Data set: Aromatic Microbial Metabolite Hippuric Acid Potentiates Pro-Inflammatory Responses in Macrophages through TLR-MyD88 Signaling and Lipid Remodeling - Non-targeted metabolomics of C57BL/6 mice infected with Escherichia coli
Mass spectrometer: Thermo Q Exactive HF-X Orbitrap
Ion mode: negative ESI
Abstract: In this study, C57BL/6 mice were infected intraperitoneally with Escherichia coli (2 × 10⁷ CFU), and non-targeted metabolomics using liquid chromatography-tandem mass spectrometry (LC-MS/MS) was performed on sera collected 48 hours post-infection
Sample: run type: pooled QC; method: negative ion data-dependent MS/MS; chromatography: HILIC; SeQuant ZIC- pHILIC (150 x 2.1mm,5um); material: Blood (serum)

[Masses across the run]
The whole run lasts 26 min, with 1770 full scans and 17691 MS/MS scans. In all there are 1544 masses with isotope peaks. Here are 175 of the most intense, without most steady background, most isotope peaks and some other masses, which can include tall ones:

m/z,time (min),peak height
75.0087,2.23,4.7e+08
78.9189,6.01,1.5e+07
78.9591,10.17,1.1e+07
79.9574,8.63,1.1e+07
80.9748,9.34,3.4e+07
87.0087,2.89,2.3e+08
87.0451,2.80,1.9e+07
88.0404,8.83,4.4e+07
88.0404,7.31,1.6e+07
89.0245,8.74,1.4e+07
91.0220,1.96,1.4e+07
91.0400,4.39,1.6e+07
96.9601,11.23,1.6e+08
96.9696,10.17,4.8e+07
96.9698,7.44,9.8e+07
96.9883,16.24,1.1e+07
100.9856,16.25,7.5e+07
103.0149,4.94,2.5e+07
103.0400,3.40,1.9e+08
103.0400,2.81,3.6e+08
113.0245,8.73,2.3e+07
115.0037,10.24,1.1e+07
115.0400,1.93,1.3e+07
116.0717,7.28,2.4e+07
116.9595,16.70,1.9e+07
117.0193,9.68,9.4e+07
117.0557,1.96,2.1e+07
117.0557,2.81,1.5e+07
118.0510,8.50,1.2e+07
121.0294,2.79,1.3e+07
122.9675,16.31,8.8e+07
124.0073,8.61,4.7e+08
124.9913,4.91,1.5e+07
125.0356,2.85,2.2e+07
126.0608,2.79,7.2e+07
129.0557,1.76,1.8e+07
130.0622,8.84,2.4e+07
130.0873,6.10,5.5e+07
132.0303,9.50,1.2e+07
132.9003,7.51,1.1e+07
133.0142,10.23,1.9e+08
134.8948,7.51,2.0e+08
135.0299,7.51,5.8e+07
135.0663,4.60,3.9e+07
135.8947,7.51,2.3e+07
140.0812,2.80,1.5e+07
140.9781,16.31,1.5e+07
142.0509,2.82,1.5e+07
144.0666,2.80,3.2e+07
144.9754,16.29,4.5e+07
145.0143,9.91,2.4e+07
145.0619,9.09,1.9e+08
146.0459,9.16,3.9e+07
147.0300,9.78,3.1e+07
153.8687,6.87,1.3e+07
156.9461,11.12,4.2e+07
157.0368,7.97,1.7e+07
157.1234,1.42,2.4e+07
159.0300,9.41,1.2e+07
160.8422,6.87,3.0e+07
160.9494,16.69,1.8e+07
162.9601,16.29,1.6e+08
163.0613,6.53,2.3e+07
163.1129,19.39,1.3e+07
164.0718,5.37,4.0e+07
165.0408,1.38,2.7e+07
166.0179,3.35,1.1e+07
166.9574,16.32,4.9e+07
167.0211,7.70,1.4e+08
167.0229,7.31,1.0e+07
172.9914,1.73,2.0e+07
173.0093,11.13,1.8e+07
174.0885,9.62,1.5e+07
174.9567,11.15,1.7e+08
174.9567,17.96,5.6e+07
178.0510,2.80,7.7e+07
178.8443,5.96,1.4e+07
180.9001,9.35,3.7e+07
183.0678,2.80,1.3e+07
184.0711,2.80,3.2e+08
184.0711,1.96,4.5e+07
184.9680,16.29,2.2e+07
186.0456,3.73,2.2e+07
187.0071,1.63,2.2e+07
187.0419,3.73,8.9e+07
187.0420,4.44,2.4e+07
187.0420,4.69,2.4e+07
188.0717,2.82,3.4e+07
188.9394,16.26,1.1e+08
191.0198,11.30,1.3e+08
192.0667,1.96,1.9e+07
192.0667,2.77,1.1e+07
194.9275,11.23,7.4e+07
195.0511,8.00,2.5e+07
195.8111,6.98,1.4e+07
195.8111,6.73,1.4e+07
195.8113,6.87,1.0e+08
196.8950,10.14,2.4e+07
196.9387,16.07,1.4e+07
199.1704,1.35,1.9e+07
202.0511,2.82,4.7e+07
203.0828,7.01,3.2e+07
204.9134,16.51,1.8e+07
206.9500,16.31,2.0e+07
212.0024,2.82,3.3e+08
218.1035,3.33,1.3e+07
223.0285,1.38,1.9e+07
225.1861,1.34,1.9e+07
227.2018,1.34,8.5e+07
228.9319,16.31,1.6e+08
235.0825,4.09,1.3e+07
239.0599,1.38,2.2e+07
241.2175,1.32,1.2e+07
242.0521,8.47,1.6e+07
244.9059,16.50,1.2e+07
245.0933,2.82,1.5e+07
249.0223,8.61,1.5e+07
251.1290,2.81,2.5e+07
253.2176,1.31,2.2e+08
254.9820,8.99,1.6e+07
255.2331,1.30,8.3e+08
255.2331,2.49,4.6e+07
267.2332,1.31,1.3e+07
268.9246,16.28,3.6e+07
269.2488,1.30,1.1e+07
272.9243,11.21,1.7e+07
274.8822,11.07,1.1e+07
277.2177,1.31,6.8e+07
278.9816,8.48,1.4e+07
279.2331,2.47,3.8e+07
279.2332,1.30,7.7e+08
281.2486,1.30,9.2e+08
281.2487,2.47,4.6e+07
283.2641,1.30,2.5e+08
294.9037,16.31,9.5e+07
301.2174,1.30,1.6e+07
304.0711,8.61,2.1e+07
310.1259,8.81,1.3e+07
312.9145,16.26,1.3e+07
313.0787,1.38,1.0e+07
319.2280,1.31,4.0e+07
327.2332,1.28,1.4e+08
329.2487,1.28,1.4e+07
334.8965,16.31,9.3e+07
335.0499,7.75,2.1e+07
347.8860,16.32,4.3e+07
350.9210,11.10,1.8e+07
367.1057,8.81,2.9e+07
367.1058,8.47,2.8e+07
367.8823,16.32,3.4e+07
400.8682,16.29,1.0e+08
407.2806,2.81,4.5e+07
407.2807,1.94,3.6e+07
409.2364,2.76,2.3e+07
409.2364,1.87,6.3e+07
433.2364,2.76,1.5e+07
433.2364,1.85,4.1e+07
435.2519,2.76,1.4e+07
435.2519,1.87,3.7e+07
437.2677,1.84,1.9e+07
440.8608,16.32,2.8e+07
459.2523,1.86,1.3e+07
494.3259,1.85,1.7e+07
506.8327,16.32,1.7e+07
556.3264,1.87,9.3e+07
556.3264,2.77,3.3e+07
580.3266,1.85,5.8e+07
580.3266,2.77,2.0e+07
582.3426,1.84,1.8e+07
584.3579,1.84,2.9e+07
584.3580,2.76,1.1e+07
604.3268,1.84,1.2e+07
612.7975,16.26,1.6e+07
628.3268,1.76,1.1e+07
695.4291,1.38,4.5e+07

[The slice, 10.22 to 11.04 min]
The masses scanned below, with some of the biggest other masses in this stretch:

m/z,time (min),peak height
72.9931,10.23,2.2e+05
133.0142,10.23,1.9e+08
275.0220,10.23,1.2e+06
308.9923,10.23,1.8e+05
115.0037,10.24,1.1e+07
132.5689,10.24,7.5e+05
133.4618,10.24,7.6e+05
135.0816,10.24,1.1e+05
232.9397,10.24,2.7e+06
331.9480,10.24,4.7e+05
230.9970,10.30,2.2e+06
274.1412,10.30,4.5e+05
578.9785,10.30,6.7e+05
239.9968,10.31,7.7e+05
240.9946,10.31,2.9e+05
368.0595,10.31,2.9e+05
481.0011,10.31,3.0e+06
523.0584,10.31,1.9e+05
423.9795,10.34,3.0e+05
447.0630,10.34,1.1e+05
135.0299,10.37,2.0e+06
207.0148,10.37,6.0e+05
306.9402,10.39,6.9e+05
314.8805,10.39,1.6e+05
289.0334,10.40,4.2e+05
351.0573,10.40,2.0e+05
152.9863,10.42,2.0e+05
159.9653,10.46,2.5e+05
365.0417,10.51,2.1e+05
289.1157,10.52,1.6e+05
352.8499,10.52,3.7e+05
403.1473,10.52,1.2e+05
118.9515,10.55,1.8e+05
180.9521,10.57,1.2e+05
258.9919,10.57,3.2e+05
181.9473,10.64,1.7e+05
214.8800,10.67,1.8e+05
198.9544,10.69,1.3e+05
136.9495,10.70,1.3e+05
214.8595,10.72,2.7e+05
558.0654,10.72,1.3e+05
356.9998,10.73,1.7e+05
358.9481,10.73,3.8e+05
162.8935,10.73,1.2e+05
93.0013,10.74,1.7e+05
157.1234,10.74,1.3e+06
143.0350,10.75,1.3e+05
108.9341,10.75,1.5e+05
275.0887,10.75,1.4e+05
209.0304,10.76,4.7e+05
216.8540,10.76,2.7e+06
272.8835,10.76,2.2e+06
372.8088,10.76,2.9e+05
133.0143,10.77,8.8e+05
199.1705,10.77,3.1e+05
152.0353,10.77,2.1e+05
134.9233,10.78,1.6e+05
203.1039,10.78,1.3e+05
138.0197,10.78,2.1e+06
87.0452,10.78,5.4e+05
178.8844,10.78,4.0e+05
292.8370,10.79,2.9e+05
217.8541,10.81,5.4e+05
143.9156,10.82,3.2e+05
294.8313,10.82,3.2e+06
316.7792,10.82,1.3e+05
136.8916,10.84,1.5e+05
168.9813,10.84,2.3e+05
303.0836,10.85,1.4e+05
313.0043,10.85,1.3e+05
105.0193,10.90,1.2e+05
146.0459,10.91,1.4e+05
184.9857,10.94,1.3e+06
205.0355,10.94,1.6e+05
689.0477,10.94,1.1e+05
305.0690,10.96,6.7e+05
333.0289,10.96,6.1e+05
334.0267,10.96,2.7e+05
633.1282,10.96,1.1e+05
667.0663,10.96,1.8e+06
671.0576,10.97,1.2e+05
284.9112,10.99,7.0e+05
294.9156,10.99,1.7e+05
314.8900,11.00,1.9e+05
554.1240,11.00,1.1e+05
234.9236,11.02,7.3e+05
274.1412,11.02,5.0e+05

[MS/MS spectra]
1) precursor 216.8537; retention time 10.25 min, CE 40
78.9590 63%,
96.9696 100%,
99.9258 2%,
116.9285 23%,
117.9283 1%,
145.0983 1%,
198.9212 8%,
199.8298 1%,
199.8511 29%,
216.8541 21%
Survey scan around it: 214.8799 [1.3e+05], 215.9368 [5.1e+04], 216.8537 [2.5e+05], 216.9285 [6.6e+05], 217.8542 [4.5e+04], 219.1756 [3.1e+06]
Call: Reads as inorganic or metal-containing ion. Estimated probability 0.80. The spectrum may be mixed.

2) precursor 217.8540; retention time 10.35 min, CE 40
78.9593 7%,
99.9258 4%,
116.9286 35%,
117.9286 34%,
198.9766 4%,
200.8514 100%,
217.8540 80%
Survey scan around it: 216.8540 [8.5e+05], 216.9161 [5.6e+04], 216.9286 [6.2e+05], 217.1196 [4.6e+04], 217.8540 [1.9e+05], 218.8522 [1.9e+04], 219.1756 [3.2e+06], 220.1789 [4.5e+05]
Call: Reads as inorganic or metal-containing ion. Estimated probability 0.80.

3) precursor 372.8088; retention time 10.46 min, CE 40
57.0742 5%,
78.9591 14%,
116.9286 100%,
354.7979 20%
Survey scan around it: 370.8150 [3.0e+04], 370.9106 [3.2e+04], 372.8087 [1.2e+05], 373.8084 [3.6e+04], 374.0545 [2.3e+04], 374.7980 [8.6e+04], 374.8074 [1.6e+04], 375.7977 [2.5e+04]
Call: Reads as inorganic or metal-containing ion. Estimated probability 0.65.

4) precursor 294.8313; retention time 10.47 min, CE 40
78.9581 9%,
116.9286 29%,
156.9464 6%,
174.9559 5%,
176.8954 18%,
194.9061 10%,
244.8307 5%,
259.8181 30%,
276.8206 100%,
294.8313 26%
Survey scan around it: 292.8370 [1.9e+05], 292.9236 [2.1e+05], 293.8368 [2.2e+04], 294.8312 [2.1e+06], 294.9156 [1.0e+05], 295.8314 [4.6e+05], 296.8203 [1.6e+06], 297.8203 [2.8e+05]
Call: Reads as inorganic or metal-containing ion. Estimated probability 0.80.

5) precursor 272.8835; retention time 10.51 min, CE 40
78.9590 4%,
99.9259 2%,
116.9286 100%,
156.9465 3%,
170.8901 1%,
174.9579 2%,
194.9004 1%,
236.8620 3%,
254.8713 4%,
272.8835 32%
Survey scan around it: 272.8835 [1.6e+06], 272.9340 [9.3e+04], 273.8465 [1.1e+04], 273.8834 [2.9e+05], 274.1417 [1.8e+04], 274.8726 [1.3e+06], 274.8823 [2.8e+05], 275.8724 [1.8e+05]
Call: Reads as inorganic or metal-containing ion. A better scan would help confirm this. Estimated probability 0.78.

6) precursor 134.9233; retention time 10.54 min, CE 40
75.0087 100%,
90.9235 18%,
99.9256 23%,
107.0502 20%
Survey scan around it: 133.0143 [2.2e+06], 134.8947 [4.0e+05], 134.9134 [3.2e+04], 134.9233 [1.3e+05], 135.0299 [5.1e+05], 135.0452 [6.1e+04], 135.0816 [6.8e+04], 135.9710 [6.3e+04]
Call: Reads as inorganic or metal-containing ion. Estimated probability 0.80. The spectrum may be mixed.

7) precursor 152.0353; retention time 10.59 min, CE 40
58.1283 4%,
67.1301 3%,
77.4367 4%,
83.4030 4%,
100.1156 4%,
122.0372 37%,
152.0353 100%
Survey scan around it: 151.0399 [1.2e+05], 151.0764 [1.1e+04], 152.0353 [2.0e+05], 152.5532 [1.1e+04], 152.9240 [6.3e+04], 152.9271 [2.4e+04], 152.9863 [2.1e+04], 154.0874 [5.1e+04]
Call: Composition C7H6NO3-; not identified further. A better scan would help confirm this.

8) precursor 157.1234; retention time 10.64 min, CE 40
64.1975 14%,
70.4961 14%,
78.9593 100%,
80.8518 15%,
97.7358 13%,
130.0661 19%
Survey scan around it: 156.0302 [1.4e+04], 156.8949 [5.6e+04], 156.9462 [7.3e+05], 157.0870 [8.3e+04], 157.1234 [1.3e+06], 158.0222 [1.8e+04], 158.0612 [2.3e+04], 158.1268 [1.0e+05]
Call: Ion formula probably C9H17O2-. A better scan would help confirm this. Much of the strong signal is not assigned to this ion.

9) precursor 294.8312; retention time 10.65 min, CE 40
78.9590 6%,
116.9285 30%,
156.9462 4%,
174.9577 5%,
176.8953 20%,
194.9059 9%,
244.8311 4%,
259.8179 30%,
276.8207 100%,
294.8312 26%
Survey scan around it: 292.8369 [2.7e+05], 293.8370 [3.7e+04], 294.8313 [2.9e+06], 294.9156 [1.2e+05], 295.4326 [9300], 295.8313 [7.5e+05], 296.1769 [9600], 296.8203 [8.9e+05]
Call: Reads as inorganic or metal-containing ion. Estimated probability 0.80.

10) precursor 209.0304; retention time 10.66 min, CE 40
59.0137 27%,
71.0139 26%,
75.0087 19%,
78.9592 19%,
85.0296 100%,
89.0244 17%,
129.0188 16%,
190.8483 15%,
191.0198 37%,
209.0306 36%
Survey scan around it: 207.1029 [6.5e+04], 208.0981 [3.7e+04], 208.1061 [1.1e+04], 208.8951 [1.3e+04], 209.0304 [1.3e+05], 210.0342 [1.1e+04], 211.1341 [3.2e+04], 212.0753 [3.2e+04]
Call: Formula C6H10O8, ion [M-H]-. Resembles Mucic acid (O=C(O)C(O)C(O)C(O)C(O)C(=O)O) but not peak for peak; possibly an isomer.
Peak formulas, by exact mass: 59.0137 = C2H3O2- | 71.0139 = C3H3O2- | 75.0087 = C2H3O3- | 85.0296 = C4H5O2- | 89.0244 = C3H5O3- | 129.0188 = C5H5O4- (loss of CH4O4) | 191.0198 = C6H7O7- (loss of H2O) | 209.0306 = C6H9O8- (precursor)

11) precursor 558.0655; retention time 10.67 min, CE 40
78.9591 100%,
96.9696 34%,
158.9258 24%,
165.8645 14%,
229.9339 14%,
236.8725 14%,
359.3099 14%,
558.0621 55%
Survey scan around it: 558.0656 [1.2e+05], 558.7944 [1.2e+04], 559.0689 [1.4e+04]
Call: Ion formula probably C15H22N5O14P2-. Estimated probability 0.84.
Peak formulas, by exact mass: 78.9591 = O3P- | 96.9696 = H2O4P- | 229.9339 = C2HNO10P- | 558.0621 = C15H22N5O14P2- (precursor)
Ranked candidates for C15H23N5O14P2 [M-H]-: Adenosine 5'-diphosphoribose, Nc1ncnc2c1ncn2C1OC(COP(=O)(O)OP(=O)(O)OCC2OC(O)C(O)C2O)C(O)C1O: 17% | Nc1ncnc2c1ncn2C1OC(COP(=O)(OCC(O)C(O)C(O)C=O)OP(=O)(O)O)C(O)C1O: 5% | something else: 78%

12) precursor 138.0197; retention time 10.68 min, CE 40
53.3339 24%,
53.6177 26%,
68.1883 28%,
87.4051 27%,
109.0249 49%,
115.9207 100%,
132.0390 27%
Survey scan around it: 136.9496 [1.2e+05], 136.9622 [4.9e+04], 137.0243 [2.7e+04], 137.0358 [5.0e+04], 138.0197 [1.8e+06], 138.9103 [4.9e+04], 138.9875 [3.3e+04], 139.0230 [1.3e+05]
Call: Ion formula probably C6H4NO3-. Much of the strong signal is not assigned to this ion.

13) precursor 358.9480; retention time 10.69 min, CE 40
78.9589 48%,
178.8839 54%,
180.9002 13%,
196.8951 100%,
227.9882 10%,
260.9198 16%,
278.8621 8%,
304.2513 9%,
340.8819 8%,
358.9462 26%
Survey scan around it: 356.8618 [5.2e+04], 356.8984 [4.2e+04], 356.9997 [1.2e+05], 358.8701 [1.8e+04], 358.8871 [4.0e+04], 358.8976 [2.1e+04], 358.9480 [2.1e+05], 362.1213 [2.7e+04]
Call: Reads as inorganic or metal-containing ion. Estimated probability 0.80.

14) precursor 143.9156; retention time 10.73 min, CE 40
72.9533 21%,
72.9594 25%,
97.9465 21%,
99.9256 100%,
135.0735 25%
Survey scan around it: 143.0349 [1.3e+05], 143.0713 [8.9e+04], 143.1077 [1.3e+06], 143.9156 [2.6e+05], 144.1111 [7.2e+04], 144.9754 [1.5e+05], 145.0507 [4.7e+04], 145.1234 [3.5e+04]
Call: Reads as inorganic or metal-containing ion. Estimated probability 0.65.

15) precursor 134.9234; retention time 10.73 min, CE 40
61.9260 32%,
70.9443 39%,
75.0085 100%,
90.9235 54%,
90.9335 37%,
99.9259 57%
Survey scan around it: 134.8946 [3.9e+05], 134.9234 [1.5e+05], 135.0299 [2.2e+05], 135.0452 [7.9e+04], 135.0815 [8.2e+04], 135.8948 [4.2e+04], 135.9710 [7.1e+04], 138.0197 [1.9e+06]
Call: Reads as inorganic or metal-containing ion. Estimated probability 0.80. The spectrum may be mixed.

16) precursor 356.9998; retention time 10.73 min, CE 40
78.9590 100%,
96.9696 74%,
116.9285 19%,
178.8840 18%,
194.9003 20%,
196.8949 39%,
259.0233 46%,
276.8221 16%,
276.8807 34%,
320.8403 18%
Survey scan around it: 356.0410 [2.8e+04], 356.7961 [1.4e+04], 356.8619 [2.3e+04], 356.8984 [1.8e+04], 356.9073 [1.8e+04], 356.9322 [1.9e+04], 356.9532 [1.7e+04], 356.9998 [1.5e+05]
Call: Ion C6H15O13P2-, likely [M-H]- of C6H16O13P2; structure open. Much of the strong signal is not assigned to this ion.

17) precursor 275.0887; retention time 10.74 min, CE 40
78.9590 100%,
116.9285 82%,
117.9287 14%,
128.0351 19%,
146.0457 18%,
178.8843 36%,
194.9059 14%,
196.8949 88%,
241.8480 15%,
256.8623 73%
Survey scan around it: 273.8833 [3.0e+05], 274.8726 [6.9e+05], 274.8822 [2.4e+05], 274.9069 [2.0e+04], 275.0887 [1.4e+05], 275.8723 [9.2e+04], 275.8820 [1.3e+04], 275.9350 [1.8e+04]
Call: No confident formula. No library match. The spectrum may be mixed.

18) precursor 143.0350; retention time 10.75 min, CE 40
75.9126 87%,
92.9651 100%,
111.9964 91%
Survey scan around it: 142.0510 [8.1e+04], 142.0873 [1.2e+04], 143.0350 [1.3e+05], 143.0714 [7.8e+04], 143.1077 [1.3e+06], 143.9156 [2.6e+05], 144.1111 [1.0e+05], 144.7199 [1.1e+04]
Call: Ion formula probably C6H7O4-. The spectrum may be mixed.

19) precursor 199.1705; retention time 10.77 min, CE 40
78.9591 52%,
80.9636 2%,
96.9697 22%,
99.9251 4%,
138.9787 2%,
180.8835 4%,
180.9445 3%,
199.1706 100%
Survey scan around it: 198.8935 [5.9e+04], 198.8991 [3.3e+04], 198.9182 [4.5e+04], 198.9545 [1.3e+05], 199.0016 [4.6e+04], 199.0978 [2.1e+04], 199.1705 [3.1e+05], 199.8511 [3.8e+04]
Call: Ion formula probably C12H23O2-. The spectrum may be mixed.

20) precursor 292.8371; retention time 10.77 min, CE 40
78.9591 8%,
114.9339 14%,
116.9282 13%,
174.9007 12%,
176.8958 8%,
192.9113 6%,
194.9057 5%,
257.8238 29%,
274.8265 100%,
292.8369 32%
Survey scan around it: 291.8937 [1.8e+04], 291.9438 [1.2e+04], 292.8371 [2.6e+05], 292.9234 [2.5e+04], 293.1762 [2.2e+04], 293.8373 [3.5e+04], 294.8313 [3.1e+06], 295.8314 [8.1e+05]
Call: Reads as inorganic or metal-containing ion. Estimated probability 0.80.

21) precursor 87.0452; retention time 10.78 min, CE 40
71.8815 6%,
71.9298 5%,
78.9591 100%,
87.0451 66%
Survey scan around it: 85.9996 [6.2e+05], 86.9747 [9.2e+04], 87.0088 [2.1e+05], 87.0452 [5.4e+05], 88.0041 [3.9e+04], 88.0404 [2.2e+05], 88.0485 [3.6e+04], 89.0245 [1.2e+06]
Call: Ion formula probably C4H7O2-. Much of the strong signal is not assigned to this ion.

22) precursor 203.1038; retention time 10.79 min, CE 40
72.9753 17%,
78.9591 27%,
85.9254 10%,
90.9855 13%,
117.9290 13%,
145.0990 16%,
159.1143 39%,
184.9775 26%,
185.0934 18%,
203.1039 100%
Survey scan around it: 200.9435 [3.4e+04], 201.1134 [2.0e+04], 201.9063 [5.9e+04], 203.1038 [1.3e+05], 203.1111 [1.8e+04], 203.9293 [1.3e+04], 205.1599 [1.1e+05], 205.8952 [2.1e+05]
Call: [M-H]- of C8H16N2O4; best candidate, uncertain: CML - carboxymethyl lysine, NC(CCCCNCC(=O)O)C(=O)O.

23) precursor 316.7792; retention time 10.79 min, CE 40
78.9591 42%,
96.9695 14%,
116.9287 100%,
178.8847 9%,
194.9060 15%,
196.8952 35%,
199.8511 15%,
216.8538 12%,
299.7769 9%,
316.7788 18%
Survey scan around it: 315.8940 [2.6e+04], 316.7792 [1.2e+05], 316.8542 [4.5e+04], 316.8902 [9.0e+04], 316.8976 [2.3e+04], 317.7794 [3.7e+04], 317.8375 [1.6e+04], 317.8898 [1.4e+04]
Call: Reads as inorganic or metal-containing ion. Estimated probability 0.65. The spectrum may be mixed.

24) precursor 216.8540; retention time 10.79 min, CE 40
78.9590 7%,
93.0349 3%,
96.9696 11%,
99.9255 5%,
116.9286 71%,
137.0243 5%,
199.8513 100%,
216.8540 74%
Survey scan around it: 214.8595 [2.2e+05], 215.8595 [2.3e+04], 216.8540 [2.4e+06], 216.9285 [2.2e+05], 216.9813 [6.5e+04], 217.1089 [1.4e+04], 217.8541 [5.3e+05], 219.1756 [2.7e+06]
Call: Reads as inorganic or metal-containing ion. Estimated probability 0.80.

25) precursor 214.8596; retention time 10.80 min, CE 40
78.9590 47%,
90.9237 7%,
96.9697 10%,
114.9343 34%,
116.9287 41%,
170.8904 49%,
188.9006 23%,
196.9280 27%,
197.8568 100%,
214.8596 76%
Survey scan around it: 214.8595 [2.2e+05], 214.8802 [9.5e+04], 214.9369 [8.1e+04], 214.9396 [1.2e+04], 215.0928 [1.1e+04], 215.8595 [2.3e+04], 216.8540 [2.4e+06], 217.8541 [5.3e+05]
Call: Reads as inorganic or metal-containing ion. Estimated probability 0.80.

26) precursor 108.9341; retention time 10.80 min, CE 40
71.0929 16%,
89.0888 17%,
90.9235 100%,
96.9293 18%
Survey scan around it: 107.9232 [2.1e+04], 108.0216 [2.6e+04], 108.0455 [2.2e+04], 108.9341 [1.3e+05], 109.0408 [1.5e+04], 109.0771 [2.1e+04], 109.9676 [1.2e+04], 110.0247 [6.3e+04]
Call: Reads as inorganic or metal-containing ion. Estimated probability 0.65.

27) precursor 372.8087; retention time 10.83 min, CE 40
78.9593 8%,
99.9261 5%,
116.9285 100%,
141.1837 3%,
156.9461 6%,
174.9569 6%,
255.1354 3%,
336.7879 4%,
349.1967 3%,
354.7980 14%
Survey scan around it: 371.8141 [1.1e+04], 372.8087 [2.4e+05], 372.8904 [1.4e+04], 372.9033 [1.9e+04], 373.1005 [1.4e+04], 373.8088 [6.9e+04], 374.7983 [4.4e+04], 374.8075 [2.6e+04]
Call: Reads as inorganic or metal-containing ion. Estimated probability 0.80.

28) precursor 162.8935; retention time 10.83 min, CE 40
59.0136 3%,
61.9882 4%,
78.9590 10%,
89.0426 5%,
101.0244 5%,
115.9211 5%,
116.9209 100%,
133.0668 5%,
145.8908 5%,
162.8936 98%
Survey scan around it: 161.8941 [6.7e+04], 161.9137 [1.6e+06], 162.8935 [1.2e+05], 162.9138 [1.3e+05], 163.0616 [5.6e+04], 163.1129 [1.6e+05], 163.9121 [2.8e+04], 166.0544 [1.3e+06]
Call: Reads as inorganic or metal-containing ion. A better scan would help confirm this. Estimated probability 0.78. The spectrum may be mixed.

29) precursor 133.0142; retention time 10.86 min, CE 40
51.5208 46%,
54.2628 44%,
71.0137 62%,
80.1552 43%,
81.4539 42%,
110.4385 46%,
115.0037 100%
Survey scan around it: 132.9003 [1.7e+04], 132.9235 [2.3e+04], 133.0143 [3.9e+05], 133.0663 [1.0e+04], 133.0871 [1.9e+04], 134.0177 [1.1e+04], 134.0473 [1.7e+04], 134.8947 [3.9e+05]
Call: Composition C4H5O5-; not identified further.

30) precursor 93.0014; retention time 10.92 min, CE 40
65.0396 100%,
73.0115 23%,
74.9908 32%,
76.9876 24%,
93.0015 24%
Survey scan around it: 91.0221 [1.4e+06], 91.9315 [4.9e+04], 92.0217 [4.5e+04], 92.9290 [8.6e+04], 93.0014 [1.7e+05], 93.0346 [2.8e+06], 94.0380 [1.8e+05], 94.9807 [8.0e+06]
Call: Ion formula probably C2H5O2S-. This ion alone may not settle the call. The spectrum may be mixed.

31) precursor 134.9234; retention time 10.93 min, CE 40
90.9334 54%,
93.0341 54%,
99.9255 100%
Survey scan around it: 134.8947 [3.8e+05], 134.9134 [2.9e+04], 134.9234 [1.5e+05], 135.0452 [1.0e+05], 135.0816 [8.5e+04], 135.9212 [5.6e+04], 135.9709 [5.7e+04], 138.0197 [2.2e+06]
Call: Reads as inorganic or metal-containing ion. A better scan would help confirm this. Estimated probability 0.78. The spectrum may be mixed.

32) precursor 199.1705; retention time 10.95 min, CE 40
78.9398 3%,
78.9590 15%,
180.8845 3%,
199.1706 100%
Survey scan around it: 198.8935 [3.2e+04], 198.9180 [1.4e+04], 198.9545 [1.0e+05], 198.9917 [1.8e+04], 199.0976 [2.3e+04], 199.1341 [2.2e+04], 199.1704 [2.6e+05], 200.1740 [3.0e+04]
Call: Composition C12H23O2-; not identified further.

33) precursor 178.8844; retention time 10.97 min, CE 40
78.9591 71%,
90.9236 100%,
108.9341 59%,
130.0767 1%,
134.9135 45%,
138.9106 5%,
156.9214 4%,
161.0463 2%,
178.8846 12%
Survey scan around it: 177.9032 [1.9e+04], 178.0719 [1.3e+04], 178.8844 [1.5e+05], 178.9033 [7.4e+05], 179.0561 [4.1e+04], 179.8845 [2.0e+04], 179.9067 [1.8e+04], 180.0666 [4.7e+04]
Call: Reads as inorganic or metal-containing ion. Estimated probability 0.80. The spectrum may be mixed.

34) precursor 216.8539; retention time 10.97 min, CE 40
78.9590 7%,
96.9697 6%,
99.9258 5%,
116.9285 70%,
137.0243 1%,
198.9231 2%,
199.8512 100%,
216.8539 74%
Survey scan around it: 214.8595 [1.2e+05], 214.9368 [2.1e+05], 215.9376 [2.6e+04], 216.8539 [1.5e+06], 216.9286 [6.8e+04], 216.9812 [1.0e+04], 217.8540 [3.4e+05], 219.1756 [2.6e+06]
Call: Reads as inorganic or metal-containing ion. Estimated probability 0.80.

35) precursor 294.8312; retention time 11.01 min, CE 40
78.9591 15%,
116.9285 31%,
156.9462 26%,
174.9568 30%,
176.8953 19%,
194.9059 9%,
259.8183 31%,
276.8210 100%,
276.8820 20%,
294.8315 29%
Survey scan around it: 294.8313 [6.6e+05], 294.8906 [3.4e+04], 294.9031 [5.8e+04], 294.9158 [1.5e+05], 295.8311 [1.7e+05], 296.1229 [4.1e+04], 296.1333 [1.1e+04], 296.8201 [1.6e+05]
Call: Reads as inorganic or metal-containing ion. Estimated probability 0.80.

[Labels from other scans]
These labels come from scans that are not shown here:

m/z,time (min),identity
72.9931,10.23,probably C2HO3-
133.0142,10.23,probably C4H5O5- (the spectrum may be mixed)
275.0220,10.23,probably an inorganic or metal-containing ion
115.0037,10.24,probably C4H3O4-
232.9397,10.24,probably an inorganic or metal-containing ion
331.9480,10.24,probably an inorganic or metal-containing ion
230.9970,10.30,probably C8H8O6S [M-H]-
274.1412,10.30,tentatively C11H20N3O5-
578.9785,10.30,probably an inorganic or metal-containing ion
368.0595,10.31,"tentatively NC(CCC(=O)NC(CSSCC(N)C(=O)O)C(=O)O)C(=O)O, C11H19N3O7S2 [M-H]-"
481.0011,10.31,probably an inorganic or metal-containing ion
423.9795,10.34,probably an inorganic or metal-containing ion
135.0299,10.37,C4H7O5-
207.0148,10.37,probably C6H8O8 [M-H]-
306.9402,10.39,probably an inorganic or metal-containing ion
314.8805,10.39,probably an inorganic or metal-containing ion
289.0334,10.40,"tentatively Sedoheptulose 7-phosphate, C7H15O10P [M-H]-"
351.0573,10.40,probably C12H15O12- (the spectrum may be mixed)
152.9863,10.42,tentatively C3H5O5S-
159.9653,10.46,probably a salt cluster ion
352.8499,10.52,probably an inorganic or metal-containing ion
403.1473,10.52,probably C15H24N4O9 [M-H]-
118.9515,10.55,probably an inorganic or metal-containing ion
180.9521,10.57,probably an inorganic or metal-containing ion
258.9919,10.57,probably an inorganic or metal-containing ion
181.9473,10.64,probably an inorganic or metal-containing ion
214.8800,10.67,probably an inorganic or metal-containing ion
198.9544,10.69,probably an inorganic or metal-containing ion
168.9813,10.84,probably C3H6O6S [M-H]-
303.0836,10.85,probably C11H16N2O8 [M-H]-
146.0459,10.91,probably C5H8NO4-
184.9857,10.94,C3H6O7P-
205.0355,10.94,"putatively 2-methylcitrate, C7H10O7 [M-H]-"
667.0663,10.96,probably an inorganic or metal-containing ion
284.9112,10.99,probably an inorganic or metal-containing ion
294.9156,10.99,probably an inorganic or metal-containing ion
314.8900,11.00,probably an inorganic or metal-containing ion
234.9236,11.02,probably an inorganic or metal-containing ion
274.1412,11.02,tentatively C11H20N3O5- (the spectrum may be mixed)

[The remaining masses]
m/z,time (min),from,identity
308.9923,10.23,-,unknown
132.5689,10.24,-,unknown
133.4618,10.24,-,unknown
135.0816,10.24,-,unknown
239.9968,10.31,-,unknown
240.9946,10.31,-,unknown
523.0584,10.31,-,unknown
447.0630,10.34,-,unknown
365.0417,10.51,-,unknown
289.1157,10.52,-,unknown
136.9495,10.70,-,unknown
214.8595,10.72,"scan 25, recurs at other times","probably an inorganic or metal-containing ion (perhaps background, or a peak's tail)"
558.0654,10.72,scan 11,tentatively C15H22N5O14P2-
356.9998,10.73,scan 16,probably C6H16O13P2 [M-H]- (the spectrum may be mixed)
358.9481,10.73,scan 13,probably an inorganic or metal-containing ion
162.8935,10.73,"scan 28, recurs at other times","probably an inorganic or metal-containing ion (perhaps background, or a peak's tail)"
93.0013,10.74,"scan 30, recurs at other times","tentatively C2H5O2S- (the spectrum may be mixed) (perhaps background, or a peak's tail)"
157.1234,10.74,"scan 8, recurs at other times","tentatively C9H17O2- (the spectrum may be mixed) (perhaps background, or a peak's tail)"
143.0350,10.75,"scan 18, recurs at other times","tentatively C6H7O4- (the spectrum may be mixed) (perhaps background, or a peak's tail)"
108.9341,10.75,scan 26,probably an inorganic or metal-containing ion
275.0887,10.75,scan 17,unknown
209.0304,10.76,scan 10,"tentatively Mucic acid or an isomer, C6H10O8 [M-H]-"
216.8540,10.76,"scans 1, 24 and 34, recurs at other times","probably an inorganic or metal-containing ion (perhaps background, or a peak's tail)"
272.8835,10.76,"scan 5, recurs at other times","probably an inorganic or metal-containing ion (perhaps background, or a peak's tail)"
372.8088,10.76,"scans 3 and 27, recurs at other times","probably an inorganic or metal-containing ion (perhaps background, or a peak's tail)"
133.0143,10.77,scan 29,probably C4H5O5-
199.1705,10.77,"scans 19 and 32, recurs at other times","tentatively C12H23O2- (the spectrum may be mixed) (perhaps background, or a peak's tail)"
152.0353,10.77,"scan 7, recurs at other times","probably C7H6NO3- (perhaps background, or a peak's tail)"
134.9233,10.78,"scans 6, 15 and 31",probably an inorganic or metal-containing ion
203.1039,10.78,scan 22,"tentatively CML - carboxymethyl lysine, C8H16N2O4 [M-H]-"
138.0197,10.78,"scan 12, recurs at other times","tentatively C6H4NO3- (the spectrum may be mixed) (perhaps background, or a peak's tail)"
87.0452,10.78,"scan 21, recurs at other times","tentatively C4H7O2- (the spectrum may be mixed) (perhaps background, or a peak's tail)"
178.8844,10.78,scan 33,probably an inorganic or metal-containing ion
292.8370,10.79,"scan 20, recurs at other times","probably an inorganic or metal-containing ion (perhaps background, or a peak's tail)"
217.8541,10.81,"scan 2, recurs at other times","probably an inorganic or metal-containing ion (perhaps background, or a peak's tail)"
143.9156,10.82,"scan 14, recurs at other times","probably an inorganic or metal-containing ion (perhaps background, or a peak's tail)"
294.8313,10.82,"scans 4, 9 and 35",probably an inorganic or metal-containing ion
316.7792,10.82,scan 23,probably an inorganic or metal-containing ion
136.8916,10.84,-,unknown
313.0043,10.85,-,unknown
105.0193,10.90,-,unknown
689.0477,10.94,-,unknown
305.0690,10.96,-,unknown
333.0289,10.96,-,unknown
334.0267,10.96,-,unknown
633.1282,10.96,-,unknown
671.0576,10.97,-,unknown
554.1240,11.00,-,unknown